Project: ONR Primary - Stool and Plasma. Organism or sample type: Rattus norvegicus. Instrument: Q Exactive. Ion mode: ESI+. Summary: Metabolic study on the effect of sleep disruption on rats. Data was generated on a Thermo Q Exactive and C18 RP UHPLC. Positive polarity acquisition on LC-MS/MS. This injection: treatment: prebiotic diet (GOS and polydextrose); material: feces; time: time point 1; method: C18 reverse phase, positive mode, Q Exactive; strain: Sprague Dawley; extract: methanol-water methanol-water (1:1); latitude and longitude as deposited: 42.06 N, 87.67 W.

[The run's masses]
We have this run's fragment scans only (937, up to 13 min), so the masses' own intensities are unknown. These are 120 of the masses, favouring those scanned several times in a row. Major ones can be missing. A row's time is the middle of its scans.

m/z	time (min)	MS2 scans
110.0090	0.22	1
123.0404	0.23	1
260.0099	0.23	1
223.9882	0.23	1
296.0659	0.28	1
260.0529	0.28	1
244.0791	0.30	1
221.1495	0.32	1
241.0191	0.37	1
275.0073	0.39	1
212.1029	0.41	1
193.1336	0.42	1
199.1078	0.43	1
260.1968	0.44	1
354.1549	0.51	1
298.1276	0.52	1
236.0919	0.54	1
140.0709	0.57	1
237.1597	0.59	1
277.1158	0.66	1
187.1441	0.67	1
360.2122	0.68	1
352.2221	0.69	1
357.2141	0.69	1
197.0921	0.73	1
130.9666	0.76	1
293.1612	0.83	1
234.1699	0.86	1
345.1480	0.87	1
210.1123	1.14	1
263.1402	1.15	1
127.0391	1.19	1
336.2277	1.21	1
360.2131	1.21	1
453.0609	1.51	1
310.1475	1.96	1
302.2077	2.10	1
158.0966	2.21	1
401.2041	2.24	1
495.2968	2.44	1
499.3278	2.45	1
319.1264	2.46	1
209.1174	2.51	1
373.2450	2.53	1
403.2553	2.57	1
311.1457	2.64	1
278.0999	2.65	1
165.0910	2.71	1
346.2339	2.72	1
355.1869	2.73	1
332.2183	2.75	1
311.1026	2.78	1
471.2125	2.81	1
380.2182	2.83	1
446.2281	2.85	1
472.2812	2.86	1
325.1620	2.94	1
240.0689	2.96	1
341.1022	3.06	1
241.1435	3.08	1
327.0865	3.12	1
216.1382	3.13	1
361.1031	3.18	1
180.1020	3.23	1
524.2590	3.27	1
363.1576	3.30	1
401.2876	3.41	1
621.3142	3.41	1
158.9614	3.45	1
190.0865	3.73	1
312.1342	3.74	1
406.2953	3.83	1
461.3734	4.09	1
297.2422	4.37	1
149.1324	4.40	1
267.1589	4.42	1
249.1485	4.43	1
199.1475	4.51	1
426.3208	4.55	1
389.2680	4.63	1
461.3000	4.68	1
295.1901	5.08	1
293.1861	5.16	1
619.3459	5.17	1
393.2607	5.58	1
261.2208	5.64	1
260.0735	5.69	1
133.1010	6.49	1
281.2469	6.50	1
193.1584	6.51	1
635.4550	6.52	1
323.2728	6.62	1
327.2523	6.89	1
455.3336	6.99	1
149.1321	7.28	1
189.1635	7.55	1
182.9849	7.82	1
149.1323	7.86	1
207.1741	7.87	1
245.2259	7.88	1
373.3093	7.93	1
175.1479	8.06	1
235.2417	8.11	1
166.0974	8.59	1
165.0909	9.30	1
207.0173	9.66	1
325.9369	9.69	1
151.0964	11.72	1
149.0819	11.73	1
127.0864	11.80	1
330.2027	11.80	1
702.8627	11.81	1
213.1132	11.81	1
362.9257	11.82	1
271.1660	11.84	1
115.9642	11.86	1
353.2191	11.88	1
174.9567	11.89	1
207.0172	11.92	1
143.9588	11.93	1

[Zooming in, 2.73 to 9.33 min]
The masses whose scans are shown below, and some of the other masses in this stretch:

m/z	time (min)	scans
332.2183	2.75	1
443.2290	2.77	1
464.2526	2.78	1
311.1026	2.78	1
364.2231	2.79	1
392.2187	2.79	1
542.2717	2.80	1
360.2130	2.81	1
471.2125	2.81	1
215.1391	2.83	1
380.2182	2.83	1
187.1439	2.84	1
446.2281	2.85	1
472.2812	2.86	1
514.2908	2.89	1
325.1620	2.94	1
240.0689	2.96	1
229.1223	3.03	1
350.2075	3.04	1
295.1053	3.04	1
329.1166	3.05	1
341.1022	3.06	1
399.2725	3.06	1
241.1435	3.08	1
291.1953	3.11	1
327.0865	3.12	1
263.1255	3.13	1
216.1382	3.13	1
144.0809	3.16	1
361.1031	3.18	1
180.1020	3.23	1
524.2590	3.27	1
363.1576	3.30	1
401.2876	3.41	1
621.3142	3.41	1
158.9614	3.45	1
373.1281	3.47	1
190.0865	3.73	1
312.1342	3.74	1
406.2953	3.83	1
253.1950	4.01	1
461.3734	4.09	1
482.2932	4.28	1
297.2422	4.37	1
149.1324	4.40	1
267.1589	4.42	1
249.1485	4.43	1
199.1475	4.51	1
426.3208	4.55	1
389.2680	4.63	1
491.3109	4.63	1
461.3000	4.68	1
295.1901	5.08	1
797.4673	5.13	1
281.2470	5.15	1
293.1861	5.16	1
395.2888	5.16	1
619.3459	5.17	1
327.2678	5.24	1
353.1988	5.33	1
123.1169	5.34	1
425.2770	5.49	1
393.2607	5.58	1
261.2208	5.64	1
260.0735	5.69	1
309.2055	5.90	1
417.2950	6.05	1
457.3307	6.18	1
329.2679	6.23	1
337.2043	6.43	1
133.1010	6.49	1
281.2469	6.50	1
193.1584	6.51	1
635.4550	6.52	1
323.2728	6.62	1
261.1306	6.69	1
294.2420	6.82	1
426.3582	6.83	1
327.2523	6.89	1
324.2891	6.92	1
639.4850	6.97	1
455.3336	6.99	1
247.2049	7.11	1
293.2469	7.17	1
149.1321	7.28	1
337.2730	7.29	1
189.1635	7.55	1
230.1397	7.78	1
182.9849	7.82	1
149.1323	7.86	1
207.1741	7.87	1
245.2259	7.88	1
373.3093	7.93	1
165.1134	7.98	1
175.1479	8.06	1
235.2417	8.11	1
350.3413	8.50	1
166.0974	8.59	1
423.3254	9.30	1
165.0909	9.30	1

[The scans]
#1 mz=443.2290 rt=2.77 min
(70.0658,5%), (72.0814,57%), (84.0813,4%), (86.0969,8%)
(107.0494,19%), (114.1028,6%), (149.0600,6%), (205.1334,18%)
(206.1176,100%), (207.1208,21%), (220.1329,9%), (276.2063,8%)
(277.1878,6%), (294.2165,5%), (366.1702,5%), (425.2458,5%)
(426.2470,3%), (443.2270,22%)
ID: Tentative formulas, best first: C23H31N4O5+ 0.38. Low-mass fragments fit 114.1028 C5H12N3+, 107.0494 C7H7O+, 86.0969 C5H12N+, 72.0814 C4H10N+, 70.0658 C4H8N+.

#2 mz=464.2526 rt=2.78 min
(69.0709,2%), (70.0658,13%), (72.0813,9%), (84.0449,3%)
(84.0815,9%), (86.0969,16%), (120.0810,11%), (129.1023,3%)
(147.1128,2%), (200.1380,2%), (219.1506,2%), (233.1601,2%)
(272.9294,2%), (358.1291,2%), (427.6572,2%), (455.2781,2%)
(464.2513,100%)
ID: Tentative composition C25H35N3NaO4+. Another ion of the same compound would help confirm this. Confidence 0.59.
Peaks:
69.0709 = C5H9+
70.0658 = C4H8N+
72.0813 = C4H10N+
84.0449 = C4H6NO+
84.0815 = C5H10N+
86.0969 = C5H12N+
120.0810 = C8H10N+
129.1023 = C6H13N2O+
147.1128 = C6H15N2O2+
200.1380 = C7H19N3NaO2+
219.1506 = C13H19N2O+
464.2513 = precursor

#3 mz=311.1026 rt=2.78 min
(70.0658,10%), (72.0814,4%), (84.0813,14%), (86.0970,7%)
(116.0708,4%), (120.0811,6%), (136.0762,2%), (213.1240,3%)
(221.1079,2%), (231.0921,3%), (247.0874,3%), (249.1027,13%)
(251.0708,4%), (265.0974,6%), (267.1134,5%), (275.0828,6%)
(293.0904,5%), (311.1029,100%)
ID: Tentative composition C17H15N2O4+. The call may need more than this one scan. Confidence 0.56.
Peaks:
70.0658 = C4H8N+
120.0811 = C8H10N+
136.0762 = C8H10NO+
221.1079 = C15H13N2+ (loss of C2H2O4)
231.0921 = C16H11N2+ (loss of CH4O4)
247.0874 = C16H11N2O+ (loss of CH2O2 + H2O)
249.1027 = C16H13N2O+ (loss of CH2O3)
251.0708 = C16H11O3+ (loss of CH4N2O)
265.0974 = C16H13N2O2+ (loss of CH2O2)
267.1134 = C16H15N2O2+ (loss of CO2)
275.0828 = C17H11N2O2+ (loss of 2 H2O)
311.1029 = precursor

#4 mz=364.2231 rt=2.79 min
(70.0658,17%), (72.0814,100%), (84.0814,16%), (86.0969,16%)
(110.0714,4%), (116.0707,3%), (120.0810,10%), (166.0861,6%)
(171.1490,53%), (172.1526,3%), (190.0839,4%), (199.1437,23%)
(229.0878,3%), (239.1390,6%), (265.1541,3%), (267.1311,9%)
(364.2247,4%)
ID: Likely Val-Val-Phe, CC(C)C(N)C(=O)NC(C(=O)NC(Cc1ccccc1)C(=O)O)C(C)C or a close isomer (C19H29N3O4, [M+H]+). Confidence 0.74. Likely class: Polypeptides.
Peaks:
70.0658 = C4H8N+
72.0814 = C4H10N+
84.0814 = C5H10N+
86.0969 = C5H12N+
110.0714 = C5H8N3+
120.0810 = C8H10N+
166.0861 = C9H12NO2+
171.1490 = C9H19N2O+
199.1437 = C10H19N2O2+
239.1390 = C12H19N2O3+
364.2247 = precursor

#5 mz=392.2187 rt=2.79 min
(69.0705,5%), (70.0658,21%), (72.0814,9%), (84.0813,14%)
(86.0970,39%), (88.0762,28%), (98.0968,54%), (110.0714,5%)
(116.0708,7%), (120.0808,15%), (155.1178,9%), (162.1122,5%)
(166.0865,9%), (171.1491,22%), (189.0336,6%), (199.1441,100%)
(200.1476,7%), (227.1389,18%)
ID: Tentative composition C20H30N3O5+. Confidence 0.62.
Peaks:
69.0705 = C5H9+
70.0658 = C4H8N+
72.0814 = C4H10N+
84.0813 = C5H10N+
86.0970 = C5H12N+
88.0762 = C4H10NO+
98.0968 = C6H12N+
110.0714 = C5H8N3+
116.0708 = C5H10NO2+
120.0808 = C8H10N+
155.1178 = C8H15N2O+
162.1122 = C7H16NO3+
166.0865 = C9H12NO2+
171.1491 = C9H19N2O+
199.1441 = C10H19N2O2+
227.1389 = C11H19N2O3+

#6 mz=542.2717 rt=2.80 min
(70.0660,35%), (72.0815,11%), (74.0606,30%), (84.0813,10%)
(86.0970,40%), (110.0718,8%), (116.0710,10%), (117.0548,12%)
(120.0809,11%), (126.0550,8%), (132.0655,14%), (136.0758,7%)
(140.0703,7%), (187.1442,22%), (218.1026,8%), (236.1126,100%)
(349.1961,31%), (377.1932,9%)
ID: Likely formula C25H39N3O10 ([M+H]+, ion C25H40N3O10+). Confidence 0.88. Likely class: Carboxylic acids and derivatives.
Peaks:
70.0660 = C4H8N+
72.0815 = C4H10N+
74.0606 = C3H8NO+
84.0813 = C5H10N+
86.0970 = C5H12N+
110.0718 = C5H8N3+
116.0710 = C5H10NO2+
117.0548 = C5H9O3+
120.0809 = C8H10N+
126.0550 = C6H8NO2+
132.0655 = C5H10NO3+
136.0758 = C8H10NO+
140.0703 = C7H10NO2+
187.1442 = C9H19N2O2+
218.1026 = C9H16NO5+
236.1126 = C9H18NO6+
349.1961 = C15H29N2O7+
377.1932 = C16H29N2O8+
Possible structures for C25H39N3O10 [M+H]+ (probability):
CC(C)CC(NC(=O)C(NCC(=O)C(O)C(O)C(O)CO)C(C)O)C(=O)NC(Cc1ccccc1)C(=O)O (in silico) 7%
CCC(C)C(NC(=O)C(NCC(=O)C(O)C(O)C(O)CO)C(C)O)C(=O)NC(Cc1ccccc1)C(=O)O (in silico) 5%
not listed 88%

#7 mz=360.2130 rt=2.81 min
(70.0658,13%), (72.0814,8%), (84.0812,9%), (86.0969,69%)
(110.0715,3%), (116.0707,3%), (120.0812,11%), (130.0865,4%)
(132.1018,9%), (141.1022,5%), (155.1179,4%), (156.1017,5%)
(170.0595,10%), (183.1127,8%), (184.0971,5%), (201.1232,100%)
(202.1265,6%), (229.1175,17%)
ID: Likely formula C16H29N3O6 ([M+H]+, ion C16H30N3O6+). Confidence 0.96. Likely class: Polypeptides.
Peaks:
70.0658 = C4H8N+
72.0814 = C4H10N+
84.0812 = C5H10N+
86.0969 = C5H12N+
120.0812 = C8H10N+
132.1018 = C6H14NO2+
141.1022 = C7H13N2O+
155.1179 = C8H15N2O+
156.1017 = C8H14NO2+
170.0595 = C11H8NO+
183.1127 = C9H15N2O2+
184.0971 = C9H14NO3+
201.1232 = C9H17N2O3+
Possible structures for C16H29N3O6 [M+H]+ (probability):
Asp-Ile-Ile, CCC(C)C(NC(=O)C(NC(=O)C(N)CC(=O)O)C(C)CC)C(=O)O 11%
Asp-Leu-Ile, CCC(C)C(NC(=O)C(CC(C)C)NC(=O)C(N)CC(=O)O)C(=O)O 8%
Asp-Leu-Leu, CC(C)CC(NC(=O)C(CC(C)C)NC(=O)C(N)CC(=O)O)C(=O)O 7%
Asp-Ile-Leu, CCC(C)C(NC(=O)C(N)CC(=O)O)C(=O)NC(CC(C)C)C(=O)O 7%
not listed 67%

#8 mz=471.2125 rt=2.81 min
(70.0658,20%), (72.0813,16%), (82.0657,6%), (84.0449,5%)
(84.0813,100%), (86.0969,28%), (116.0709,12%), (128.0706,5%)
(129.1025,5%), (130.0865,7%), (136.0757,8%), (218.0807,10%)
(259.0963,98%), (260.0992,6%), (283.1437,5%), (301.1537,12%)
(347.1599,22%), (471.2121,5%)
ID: Tentative formulas, best first: C25H31N2O7+ 0.37. Low-mass fragments fit 130.0865 C6H12NO2+, 129.1025 C6H13N2O+, 116.0709 C5H10NO2+, 86.0969 C5H12N+, 84.0813 C5H10N+, 84.0449 C4H6NO+, 82.0657 C5H8N+, 72.0813 C4H10N+, 70.0658 C4H8N+. Possible markers: 86.0969 (leucine or isoleucine immonium), 84.0813 (lysine or pipecolate immonium), 70.0658 (proline immonium).

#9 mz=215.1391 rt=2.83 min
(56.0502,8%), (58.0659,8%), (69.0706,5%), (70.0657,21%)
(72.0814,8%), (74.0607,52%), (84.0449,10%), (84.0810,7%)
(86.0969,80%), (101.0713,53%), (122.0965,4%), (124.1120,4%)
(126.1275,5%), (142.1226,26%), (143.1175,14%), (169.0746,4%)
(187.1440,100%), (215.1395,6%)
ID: Likely formula C10H18N2O3 ([M+H]+, ion C10H19N2O3+). Confidence 0.76.
Peaks:
56.0502 = C3H6N+
58.0659 = C3H8N+
69.0706 = C5H9+
70.0657 = C4H8N+
72.0814 = C4H10N+
74.0607 = C3H8NO+
84.0449 = C4H6NO+
84.0810 = C5H10N+
86.0969 = C5H12N+
101.0713 = C4H9N2O+
124.1120 = C8H14N+ (loss of C2H5NO3)
126.1275 = C8H16N+ (loss of C2H3NO3)
142.1226 = C8H16NO+ (loss of C2H3NO2)
143.1175 = C7H15N2O+ (loss of C3H4O2)
187.1440 = C9H19N2O2+ (loss of CO)
215.1395 = precursor
Possible structures (probability):
Thr-Ile, CCC(C)C(NC(=O)C(N)C(C)O)C(=O)O as [M+H-H2O]+ 13%
CC(C)CC1NC(=O)C(C(C)O)NC1=O as [M+H]+ 9%
3-butan-2-yl-6-(1-hydroxyethyl)piperazine-2,5-dione, CCC(C)C1NC(=O)C(C(C)O)NC1=O as [M+H]+ (in silico) 7%
not listed 71%

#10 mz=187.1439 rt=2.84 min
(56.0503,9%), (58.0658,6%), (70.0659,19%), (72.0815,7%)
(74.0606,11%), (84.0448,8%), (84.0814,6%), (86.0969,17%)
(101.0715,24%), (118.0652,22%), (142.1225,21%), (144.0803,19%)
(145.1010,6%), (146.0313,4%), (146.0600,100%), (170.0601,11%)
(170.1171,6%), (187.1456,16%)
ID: Tentative composition C9H19N2O2+. Much of the strong signal is not assigned to this ion.

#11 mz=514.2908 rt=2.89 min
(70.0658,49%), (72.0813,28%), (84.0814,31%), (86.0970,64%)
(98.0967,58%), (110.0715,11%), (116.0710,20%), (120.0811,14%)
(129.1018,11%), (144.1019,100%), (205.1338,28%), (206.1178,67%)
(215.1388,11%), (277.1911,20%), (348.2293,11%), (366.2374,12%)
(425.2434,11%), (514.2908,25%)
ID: Tentative formulas, best first: C28H40N3O6+ 0.27. Low-mass fragments fit 120.0811 C8H10N+, 116.0710 C5H10NO2+, 110.0715 C5H8N3+, 98.0967 C6H12N+, 86.0970 C5H12N+, 84.0814 C5H10N+, 72.0813 C4H10N+, 70.0658 C4H8N+. Possible markers: 86.0970 (leucine or isoleucine immonium), 84.0814 (lysine or pipecolate immonium), 70.0658 (proline immonium).

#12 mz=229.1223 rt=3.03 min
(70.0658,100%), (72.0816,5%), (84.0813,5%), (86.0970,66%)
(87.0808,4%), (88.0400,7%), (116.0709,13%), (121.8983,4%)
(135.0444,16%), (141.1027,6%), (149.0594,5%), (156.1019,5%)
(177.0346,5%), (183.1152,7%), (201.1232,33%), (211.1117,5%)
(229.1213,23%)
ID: Low-mass fragments fit 86.0970 C5H12N+, 84.0813 C5H10N+, 70.0658 C4H8N+. Possible markers: 86.0970 (leucine or isoleucine immonium), 70.0658 (proline immonium).

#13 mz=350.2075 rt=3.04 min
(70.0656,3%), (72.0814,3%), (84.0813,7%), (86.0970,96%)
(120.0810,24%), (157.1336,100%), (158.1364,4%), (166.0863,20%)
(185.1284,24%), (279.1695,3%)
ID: Likely formula C18H27N3O4 ([M+H]+, ion C18H28N3O4+). Confidence 0.98. Likely class: Polypeptides.
Peaks:
84.0813 = C5H10N+
86.0970 = C5H12N+
120.0810 = C8H10N+
157.1336 = C8H17N2O+
166.0863 = C9H12NO2+
185.1284 = C9H17N2O2+
Possible structures for C18H27N3O4 [M+H]+ (probability):
Ala-Ile-Phe, CCC(C)C(NC(=O)C(C)N)C(=O)NC(Cc1ccccc1)C(=O)O 8%
Leu-Ala-Phe, CC(C)CC(N)C(=O)NC(C)C(=O)NC(Cc1ccccc1)C(=O)O 5%
not listed 87%

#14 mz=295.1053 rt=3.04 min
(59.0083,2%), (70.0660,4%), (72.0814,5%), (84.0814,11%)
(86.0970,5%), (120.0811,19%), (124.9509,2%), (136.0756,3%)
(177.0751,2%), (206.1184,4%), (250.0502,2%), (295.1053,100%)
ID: Likely formula C15H16N2O3 ([M+Na]+, ion C15H16N2NaO3+). Another ion of the same compound would help confirm this. Confidence 0.83.
Peaks:
70.0660 = C4H8N+
72.0814 = C4H10N+
84.0814 = C5H10N+
86.0970 = C5H12N+
120.0811 = C8H10N+
136.0756 = C8H10NO+
295.1053 = precursor

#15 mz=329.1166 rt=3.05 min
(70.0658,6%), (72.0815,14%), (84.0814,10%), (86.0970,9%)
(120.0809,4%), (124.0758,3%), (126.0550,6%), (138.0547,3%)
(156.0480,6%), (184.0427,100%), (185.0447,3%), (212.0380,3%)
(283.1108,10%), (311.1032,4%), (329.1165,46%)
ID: Tentative composition C14H21N2O5S+. Confidence 0.62.
Peaks:
70.0658 = C4H8N+
72.0815 = C4H10N+
84.0814 = C5H10N+
86.0970 = C5H12N+
126.0550 = C6H8NO2+
156.0480 = C7H10NOS+
184.0427 = C8H10NO2S+
283.1108 = C13H19N2O3S+ (loss of CH2O2)
329.1165 = precursor

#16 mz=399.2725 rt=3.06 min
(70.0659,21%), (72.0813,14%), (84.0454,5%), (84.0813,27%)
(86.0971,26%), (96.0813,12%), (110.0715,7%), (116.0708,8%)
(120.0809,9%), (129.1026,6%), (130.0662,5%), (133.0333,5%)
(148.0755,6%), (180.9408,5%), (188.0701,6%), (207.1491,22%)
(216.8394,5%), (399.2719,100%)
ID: Low-mass fragments fit 130.0662 C9H8N+, 129.1026 C6H13N2O+, 120.0809 C8H10N+, 116.0708 C5H10NO2+, 110.0715 C5H8N3+, 96.0813 C6H10N+, 86.0971 C5H12N+, 84.0813 C5H10N+, 84.0454 C4H6NO+, 72.0813 C4H10N+, 70.0659 C4H8N+. Possible markers: 130.0662 (indole methylene), 120.0809 (phenylalanine immonium), 110.0715 (histidine immonium).

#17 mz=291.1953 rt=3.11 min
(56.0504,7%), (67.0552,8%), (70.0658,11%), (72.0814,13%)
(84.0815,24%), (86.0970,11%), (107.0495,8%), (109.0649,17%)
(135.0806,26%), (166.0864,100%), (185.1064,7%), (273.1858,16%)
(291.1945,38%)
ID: Losses from the precursor: H2O to 273.1858. Low-mass fragments fit 109.0649 C7H9O+, 107.0495 C7H7O+, 86.0970 C5H12N+, 84.0815 C5H10N+, 72.0814 C4H10N+, 70.0658 C4H8N+, 67.0552 C5H7+, 56.0504 C3H6N+. Possible markers: 84.0815 (lysine or pipecolate immonium).

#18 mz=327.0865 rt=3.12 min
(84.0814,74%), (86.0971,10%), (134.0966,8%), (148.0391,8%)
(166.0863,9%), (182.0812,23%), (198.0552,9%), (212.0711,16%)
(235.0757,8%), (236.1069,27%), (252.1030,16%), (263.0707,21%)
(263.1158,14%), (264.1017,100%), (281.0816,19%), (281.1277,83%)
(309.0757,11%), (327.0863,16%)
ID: Likely metal adduct ion. Confidence 0.52.

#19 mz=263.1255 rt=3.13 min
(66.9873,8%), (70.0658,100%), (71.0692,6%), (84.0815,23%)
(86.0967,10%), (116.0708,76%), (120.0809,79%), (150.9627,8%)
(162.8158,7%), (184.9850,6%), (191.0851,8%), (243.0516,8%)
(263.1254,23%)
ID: Low-mass fragments fit 120.0809 C8H10N+, 116.0708 C5H10NO2+, 86.0967 C5H12N+, 84.0815 C5H10N+, 70.0658 C4H8N+. Possible markers: 120.0809 (phenylalanine immonium), 84.0815 (lysine or pipecolate immonium), 70.0658 (proline immonium).

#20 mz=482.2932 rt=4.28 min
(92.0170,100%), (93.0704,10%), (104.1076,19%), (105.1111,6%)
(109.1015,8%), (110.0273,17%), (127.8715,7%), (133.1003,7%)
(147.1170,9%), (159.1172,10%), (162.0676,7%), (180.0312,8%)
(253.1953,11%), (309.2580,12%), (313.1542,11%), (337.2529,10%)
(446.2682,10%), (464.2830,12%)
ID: Tentative formulas, best first: C26H44NO5S+ 0.88. Under C26H44NO5S+: peaks explained: 464.2830 C26H42NO4S+, 337.2529 C24H33O+, 309.2580 C23H33+, 253.1953 C19H25+, 159.1172 C12H15+, 147.1170 C11H15+, 110.0273 C2H8NO2S+, 109.1015 C8H13+, 104.1076 C5H14NO+, 93.0704 C7H9+, 92.0170 C2H6NOS+. Losses from the precursor: H2O to 464.2830.

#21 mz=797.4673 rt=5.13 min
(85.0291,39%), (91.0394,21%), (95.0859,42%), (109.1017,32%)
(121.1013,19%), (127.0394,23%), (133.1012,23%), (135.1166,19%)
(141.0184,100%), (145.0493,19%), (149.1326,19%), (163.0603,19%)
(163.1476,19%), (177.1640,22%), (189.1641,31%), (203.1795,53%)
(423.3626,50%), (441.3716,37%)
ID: Tentatively Soyasaponin III, CC1(C)CC(O)C2(C)CCC3(C)C(=CCC4C5(C)CCC(OC6OC(C(=O)O)C(O)C(O)C6OC6OC(CO)C(O)C(O)C6O)C(C)(CO)C5CCC43C)C2C1 or a related isomer (C42H68O14, [M+H]+). Confidence 0.52.
Peaks:
85.0291 = C4H5O2+
91.0394 = C3H7O3+
95.0859 = C7H11+
109.1017 = C8H13+
121.1013 = C9H13+
127.0394 = C6H7O3+
133.1012 = C10H13+
135.1166 = C10H15+
141.0184 = C6H5O4+
145.0493 = C6H9O4+
149.1326 = C11H17+
163.0603 = C6H11O5+
163.1476 = C12H19+
177.1640 = C13H21+
189.1641 = C14H21+
203.1795 = C15H23+
423.3626 = C30H47O+
441.3716 = C30H49O2+
Possible structures for C42H68O14 [M+H]+ (probability):
Soyasaponin III, CC1(C)CC(O)C2(C)CCC3(C)C(=CCC4C5(C)CCC(OC6OC(C(=O)O)C(O)C(O)C6OC6OC(CO)C(O)C(O)C6O)C(C)(CO)C5CCC43C)C2C1 29%
not listed 71%

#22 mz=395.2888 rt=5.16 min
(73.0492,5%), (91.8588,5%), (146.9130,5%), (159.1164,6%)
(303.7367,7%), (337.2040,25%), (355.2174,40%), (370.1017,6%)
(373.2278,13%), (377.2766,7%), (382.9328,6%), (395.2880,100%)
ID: Ion formula C20H40N2NaO4+; adduct and structure open. Another ion of the same compound would help confirm this.

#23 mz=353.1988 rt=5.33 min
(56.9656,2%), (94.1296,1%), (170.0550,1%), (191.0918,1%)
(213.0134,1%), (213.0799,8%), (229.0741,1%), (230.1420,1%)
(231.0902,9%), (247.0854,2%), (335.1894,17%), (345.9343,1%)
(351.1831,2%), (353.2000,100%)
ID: Likely metal adduct ion. Confidence 0.64.

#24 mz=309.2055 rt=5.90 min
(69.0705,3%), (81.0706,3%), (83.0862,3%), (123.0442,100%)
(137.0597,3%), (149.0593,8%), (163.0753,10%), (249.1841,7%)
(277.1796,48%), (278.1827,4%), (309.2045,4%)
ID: Likely formula C18H28O4 ([M+H]+, ion C18H29O4+). Confidence 0.99.
Peaks:
123.0442 = C7H7O2+
149.0593 = C9H9O2+
163.0753 = C10H11O2+
249.1841 = C16H25O2+ (loss of C2H4O2)
277.1796 = C17H25O3+ (loss of CH4O)
309.2045 = precursor
Possible structures for C18H28O4 [M+H]+ (probability):
COC(=O)CCCCCCCCCCc1cc(O)cc(O)c1 (in silico) 16%
not listed 84%

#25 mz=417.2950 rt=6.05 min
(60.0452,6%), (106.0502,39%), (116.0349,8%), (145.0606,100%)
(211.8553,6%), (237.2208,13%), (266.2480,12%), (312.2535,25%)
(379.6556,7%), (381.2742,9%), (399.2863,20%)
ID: Likely formula C21H40N2O6 ([M+H]+, ion C21H41N2O6+). Confidence 0.96. Likely class: Carboxylic acids and derivatives.
Peaks:
60.0452 = C2H6NO+
106.0502 = C3H8NO3+
116.0349 = C4H6NO3+
145.0606 = C5H9N2O3+
237.2208 = C16H29O+
266.2480 = C17H32NO+
312.2535 = C18H34NO3+
381.2742 = C21H37N2O4+ (loss of 2 H2O)
399.2863 = C21H39N2O5+ (loss of H2O)
Possible structures for C21H40N2O6 [M+H]+ (probability):
CCCCCCCCCCCCCC(O)CC(=O)NCC(=O)NC(CO)C(=O)O (in silico) 15%
CC(C)CCCCCCCCCCC(O)CC(=O)NCC(=O)NC(CO)C(=O)O (in silico) 6%
not listed 79%

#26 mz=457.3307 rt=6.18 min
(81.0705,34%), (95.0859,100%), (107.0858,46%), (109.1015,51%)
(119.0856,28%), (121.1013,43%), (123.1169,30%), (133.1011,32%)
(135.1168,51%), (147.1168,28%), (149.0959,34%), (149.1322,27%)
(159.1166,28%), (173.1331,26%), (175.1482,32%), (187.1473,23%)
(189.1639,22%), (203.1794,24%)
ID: Ion formula C29H45O4+; adduct and structure open. Confidence 1.00.
Peaks:
81.0705 = C6H9+
95.0859 = C7H11+
107.0858 = C8H11+
109.1015 = C8H13+
119.0856 = C9H11+
121.1013 = C9H13+
123.1169 = C9H15+
133.1011 = C10H13+
135.1168 = C10H15+
147.1168 = C11H15+
149.0959 = C10H13O+
149.1322 = C11H17+
159.1166 = C12H15+
173.1331 = C13H17+
175.1482 = C13H19+
189.1639 = C14H21+
203.1794 = C15H23+

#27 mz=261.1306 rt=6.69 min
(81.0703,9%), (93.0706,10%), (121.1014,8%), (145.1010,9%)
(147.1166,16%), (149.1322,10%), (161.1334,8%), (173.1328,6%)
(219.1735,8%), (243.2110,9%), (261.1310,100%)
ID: The ion is best explained as C16H21OS+.
Peaks:
81.0703 = C6H9+
93.0706 = C7H9+
121.1014 = C9H13+
145.1010 = C11H13+
147.1166 = C11H15+
149.1322 = C11H17+
161.1334 = C12H17+ (loss of C4H4OS)
173.1328 = C13H17+ (loss of C3H4OS)
261.1310 = precursor

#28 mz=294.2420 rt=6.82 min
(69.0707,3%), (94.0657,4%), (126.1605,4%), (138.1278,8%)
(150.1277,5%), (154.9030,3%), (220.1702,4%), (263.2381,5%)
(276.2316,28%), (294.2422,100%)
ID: Likely formula C18H31NO2 ([M+H]+, ion C18H32NO2+). Confidence 0.94.
Peaks:
69.0707 = C5H9+
94.0657 = C6H8N+
138.1278 = C9H16N+
150.1277 = C10H16N+
220.1702 = C14H22NO+ (loss of C4H10O)
276.2316 = C18H30NO+ (loss of H2O)
294.2422 = precursor

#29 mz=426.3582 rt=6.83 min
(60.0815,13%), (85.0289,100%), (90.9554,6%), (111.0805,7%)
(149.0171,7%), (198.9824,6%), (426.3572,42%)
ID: Tentative composition C25H48NO4+. Confidence 0.86. Likely class: Fatty Acyls.
Peaks:
60.0815 = C3H10N+
85.0289 = C4H5O2+
111.0805 = C7H11O+
426.3572 = precursor

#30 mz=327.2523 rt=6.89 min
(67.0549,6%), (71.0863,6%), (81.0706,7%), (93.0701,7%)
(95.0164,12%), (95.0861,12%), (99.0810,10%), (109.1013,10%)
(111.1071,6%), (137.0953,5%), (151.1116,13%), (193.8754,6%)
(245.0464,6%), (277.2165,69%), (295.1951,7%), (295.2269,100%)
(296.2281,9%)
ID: Likely formula C19H34O4 ([M+H]+, ion C19H35O4+). Confidence 0.98. Likely class: Fatty Acyls.
Peaks:
67.0549 = C5H7+
71.0863 = C5H11+
81.0706 = C6H9+
93.0701 = C7H9+
95.0861 = C7H11+
99.0810 = C6H11O+
109.1013 = C8H13+
151.1116 = C10H15O+
277.2165 = C18H29O2+
295.2269 = C18H31O3+ (loss of CH4O)
Possible structures for C19H34O4 [M+H]+ (probability):
methyl 10,13-dioxooctadecanoate, CCCCCC(=O)CCC(=O)CCCCCCCCC(=O)OC 5%
dimethyl heptadec-8-enedioate, COC(=O)CCCCCCC=CCCCCCCCC(=O)OC 4%
methyl 9,12-dioxooctadecanoate, CCCCCCC(=O)CCC(=O)CCCCCCCC(=O)OC 3%
not listed 88%

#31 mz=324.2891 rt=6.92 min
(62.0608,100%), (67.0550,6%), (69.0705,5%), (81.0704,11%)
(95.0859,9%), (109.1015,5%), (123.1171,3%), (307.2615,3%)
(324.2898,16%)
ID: [M+H]+ of NAE 18:2, C20H37NO2. Confidence 0.99.
Peaks:
62.0608 = C2H8NO+
67.0550 = C5H7+
69.0705 = C5H9+
81.0704 = C6H9+
95.0859 = C7H11+
109.1015 = C8H13+
324.2898 = precursor

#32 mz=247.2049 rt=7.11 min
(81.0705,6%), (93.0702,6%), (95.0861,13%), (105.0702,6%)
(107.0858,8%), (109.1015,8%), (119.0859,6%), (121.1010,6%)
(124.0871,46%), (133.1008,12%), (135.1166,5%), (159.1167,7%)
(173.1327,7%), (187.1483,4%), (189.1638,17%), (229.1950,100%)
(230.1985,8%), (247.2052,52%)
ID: Ion formula C17H27O+; adduct and structure open. Confidence 1.00.
Peaks:
81.0705 = C6H9+
93.0702 = C7H9+
95.0861 = C7H11+
105.0702 = C8H9+
107.0858 = C8H11+
109.1015 = C8H13+
119.0859 = C9H11+
121.1010 = C9H13+
133.1008 = C10H13+
135.1166 = C10H15+
159.1167 = C12H15+ (loss of C5H12O)
173.1327 = C13H17+ (loss of C4H10O)
189.1638 = C14H21+ (loss of C3H6O)
229.1950 = C17H25+ (loss of H2O)
247.2052 = precursor
Possible structures for C17H26O [M+H]+ (probability):
CC(=O)CC1(C)C2CC3(CC=C2C)C(C)CCC13 13%
CCC=CCC=CCC=CCC=CCCC(C)=O (in silico) 3%
not listed 84%

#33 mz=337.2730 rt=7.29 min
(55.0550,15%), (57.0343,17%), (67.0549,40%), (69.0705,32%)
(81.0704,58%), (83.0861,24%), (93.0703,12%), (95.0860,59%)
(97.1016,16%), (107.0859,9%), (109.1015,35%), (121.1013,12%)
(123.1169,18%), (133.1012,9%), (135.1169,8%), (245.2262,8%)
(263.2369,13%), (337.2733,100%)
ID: Ion formula C21H37O3+; adduct and structure open. Confidence 1.00.
Peaks:
55.0550 = C4H7+
57.0343 = C3H5O+
67.0549 = C5H7+
69.0705 = C5H9+
81.0704 = C6H9+
83.0861 = C6H11+
93.0703 = C7H9+
95.0860 = C7H11+
97.1016 = C7H13+
107.0859 = C8H11+
109.1015 = C8H13+
121.1013 = C9H13+
123.1169 = C9H15+
133.1012 = C10H13+
135.1169 = C10H15+
245.2262 = C18H29+ (loss of C3H8O3)
263.2369 = C18H31O+ (loss of C3H6O2)
337.2733 = precursor

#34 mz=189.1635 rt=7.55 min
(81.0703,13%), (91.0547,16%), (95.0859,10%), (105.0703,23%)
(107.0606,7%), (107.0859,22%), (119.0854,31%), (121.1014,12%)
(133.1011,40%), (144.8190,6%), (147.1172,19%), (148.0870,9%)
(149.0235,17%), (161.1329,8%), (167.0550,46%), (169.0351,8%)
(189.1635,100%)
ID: Ion formula C14H21+; adduct and structure open. Confidence 0.95.
Peaks:
81.0703 = C6H9+
91.0547 = C7H7+ (loss of C7H14)
95.0859 = C7H11+ (loss of C7H10)
105.0703 = C8H9+ (loss of C6H12)
107.0859 = C8H11+ (loss of C6H10)
119.0854 = C9H11+ (loss of C5H10)
121.1014 = C9H13+ (loss of C5H8)
133.1011 = C10H13+ (loss of C4H8)
147.1172 = C11H15+ (loss of C3H6)
161.1329 = C12H17+ (loss of C2H4)
189.1635 = precursor

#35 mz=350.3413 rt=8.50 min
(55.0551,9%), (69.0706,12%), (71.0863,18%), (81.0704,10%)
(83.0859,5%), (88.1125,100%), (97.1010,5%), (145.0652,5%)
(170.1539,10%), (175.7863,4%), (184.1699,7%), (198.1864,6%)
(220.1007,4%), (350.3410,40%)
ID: [M+H]+ of C23H43NO. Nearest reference: *NCCCCC with * = one 18:2 acyl chain; the fit is partial. The chain is known only by its carbons and double bonds.
Peaks:
55.0551 = C4H7+
69.0706 = C5H9+
71.0863 = C5H11+
81.0704 = C6H9+
83.0859 = C6H11+
88.1125 = C5H14N+
97.1010 = C7H13+
170.1539 = C10H20NO+
184.1699 = C11H22NO+
198.1864 = C12H24NO+
350.3410 = precursor

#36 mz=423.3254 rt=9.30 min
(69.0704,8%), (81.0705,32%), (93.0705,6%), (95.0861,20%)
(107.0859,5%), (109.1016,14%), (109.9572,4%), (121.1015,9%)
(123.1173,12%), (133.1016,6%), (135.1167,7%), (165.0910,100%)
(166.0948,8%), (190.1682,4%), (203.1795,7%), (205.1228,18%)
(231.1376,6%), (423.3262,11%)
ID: Ion formula C29H43O2+; adduct and structure open. Confidence 1.00. Likely class: Prenol lipids.
Peaks:
69.0704 = C5H9+
81.0705 = C6H9+
93.0705 = C7H9+
95.0861 = C7H11+
107.0859 = C8H11+
109.1016 = C8H13+
121.1015 = C9H13+
123.1173 = C9H15+
133.1016 = C10H13+
135.1167 = C10H15+
165.0910 = C10H13O2+
203.1795 = C15H23+
205.1228 = C13H17O2+
231.1376 = C15H19O2+
423.3262 = precursor
Possible structures (probability):
CC(C)=CCCC(C)=CC=CC(C)=CCCC1(C)CCc2c(C)c(O)c(C)c(C)c2O1 as [M+H]+ 22%
Vatiquinone, CC(C)=CCCC(C)=CCCC(C)=CCCC(C)(O)CCC1=C(C)C(=O)C(C)=C(C)C1=O as [M+H-H2O]+ 21%
not listed 57%

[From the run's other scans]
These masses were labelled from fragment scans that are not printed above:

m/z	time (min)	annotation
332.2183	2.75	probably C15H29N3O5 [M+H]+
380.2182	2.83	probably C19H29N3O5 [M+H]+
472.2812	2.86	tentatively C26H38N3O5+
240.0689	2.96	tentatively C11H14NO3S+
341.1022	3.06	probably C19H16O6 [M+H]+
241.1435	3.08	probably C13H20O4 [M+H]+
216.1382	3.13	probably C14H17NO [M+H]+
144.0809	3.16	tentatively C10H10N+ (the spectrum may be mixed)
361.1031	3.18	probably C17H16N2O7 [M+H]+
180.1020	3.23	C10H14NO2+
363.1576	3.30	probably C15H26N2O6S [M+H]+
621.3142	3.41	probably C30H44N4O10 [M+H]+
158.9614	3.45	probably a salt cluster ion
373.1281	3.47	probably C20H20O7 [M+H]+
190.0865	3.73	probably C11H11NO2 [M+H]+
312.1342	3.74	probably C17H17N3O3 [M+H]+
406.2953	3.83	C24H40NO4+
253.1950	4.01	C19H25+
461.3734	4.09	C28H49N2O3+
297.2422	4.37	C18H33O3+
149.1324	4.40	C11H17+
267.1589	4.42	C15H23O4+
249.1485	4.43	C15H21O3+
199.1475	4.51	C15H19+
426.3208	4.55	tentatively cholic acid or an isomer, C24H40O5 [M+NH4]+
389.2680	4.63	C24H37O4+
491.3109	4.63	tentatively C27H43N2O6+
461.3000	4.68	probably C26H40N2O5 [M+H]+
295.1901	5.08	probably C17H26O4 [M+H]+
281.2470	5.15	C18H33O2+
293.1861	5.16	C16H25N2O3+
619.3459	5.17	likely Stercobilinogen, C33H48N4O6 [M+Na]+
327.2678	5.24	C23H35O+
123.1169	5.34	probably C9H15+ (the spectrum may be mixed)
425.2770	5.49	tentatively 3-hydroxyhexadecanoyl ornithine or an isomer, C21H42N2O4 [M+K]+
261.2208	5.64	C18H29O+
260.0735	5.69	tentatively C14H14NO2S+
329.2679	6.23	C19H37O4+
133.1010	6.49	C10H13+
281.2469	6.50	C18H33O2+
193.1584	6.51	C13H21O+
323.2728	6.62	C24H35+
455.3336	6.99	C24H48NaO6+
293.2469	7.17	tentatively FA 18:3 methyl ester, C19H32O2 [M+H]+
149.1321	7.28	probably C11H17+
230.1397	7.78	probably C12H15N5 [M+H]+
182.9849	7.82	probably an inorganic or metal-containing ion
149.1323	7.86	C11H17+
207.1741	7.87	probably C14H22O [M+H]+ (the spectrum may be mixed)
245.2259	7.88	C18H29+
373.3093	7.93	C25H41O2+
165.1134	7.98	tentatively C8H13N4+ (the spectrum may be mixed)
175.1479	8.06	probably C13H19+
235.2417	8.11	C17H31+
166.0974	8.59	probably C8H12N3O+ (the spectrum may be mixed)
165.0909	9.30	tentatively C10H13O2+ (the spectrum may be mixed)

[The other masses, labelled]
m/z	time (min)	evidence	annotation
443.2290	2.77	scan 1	unknown
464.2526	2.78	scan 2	tentatively C25H35N3NaO4+
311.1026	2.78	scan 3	tentatively C17H15N2O4+
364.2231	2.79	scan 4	likely Val-Val-Phe or an isomer, C19H29N3O4 [M+H]+
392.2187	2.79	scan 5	tentatively C20H30N3O5+
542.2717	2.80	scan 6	probably C25H39N3O10 [M+H]+
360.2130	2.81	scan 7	probably C16H29N3O6 [M+H]+
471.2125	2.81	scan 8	unknown
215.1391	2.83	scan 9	probably C10H18N2O3 [M+H]+
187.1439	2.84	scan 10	tentatively C9H19N2O2+ (the spectrum may be mixed)
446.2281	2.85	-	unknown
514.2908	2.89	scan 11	unknown
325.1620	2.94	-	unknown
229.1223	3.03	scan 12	unknown
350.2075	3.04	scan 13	probably C18H27N3O4 [M+H]+
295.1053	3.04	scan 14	probably C15H16N2O3 [M+Na]+
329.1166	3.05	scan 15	tentatively C14H21N2O5S+
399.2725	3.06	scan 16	unknown
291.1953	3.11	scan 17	unknown
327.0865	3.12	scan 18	probably a metal adduct ion
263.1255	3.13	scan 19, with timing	probably [M+Na]+ of the molecule that gives 241.1435 (C13H20O4)
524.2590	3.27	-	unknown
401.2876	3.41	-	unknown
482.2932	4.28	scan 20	unknown
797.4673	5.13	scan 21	tentatively Soyasaponin III or an isomer, C42H68O14 [M+H]+
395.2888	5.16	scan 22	probably C20H40N2NaO4+
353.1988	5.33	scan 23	probably a metal adduct ion
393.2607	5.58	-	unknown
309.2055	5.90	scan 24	probably C18H28O4 [M+H]+
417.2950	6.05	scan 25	probably C21H40N2O6 [M+H]+
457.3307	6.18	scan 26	C29H45O4+
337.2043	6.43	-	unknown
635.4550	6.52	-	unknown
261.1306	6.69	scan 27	C16H21OS+
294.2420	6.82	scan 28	probably C18H31NO2 [M+H]+
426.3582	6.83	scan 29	tentatively C25H48NO4+
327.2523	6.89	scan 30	probably C19H34O4 [M+H]+
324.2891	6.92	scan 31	NAE 18:2, C20H37NO2 [M+H]+
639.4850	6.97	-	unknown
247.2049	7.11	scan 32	C17H27O+
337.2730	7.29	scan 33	C21H37O3+
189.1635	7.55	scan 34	C14H21+
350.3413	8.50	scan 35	probably C23H43NO [M+H]+
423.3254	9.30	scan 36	C29H43O2+

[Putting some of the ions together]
- At 3.08 min, 2 masses probably come from one molecule, C13H20O4: 241.1435 [M+H]+ and 263.1255 [M+Na]+.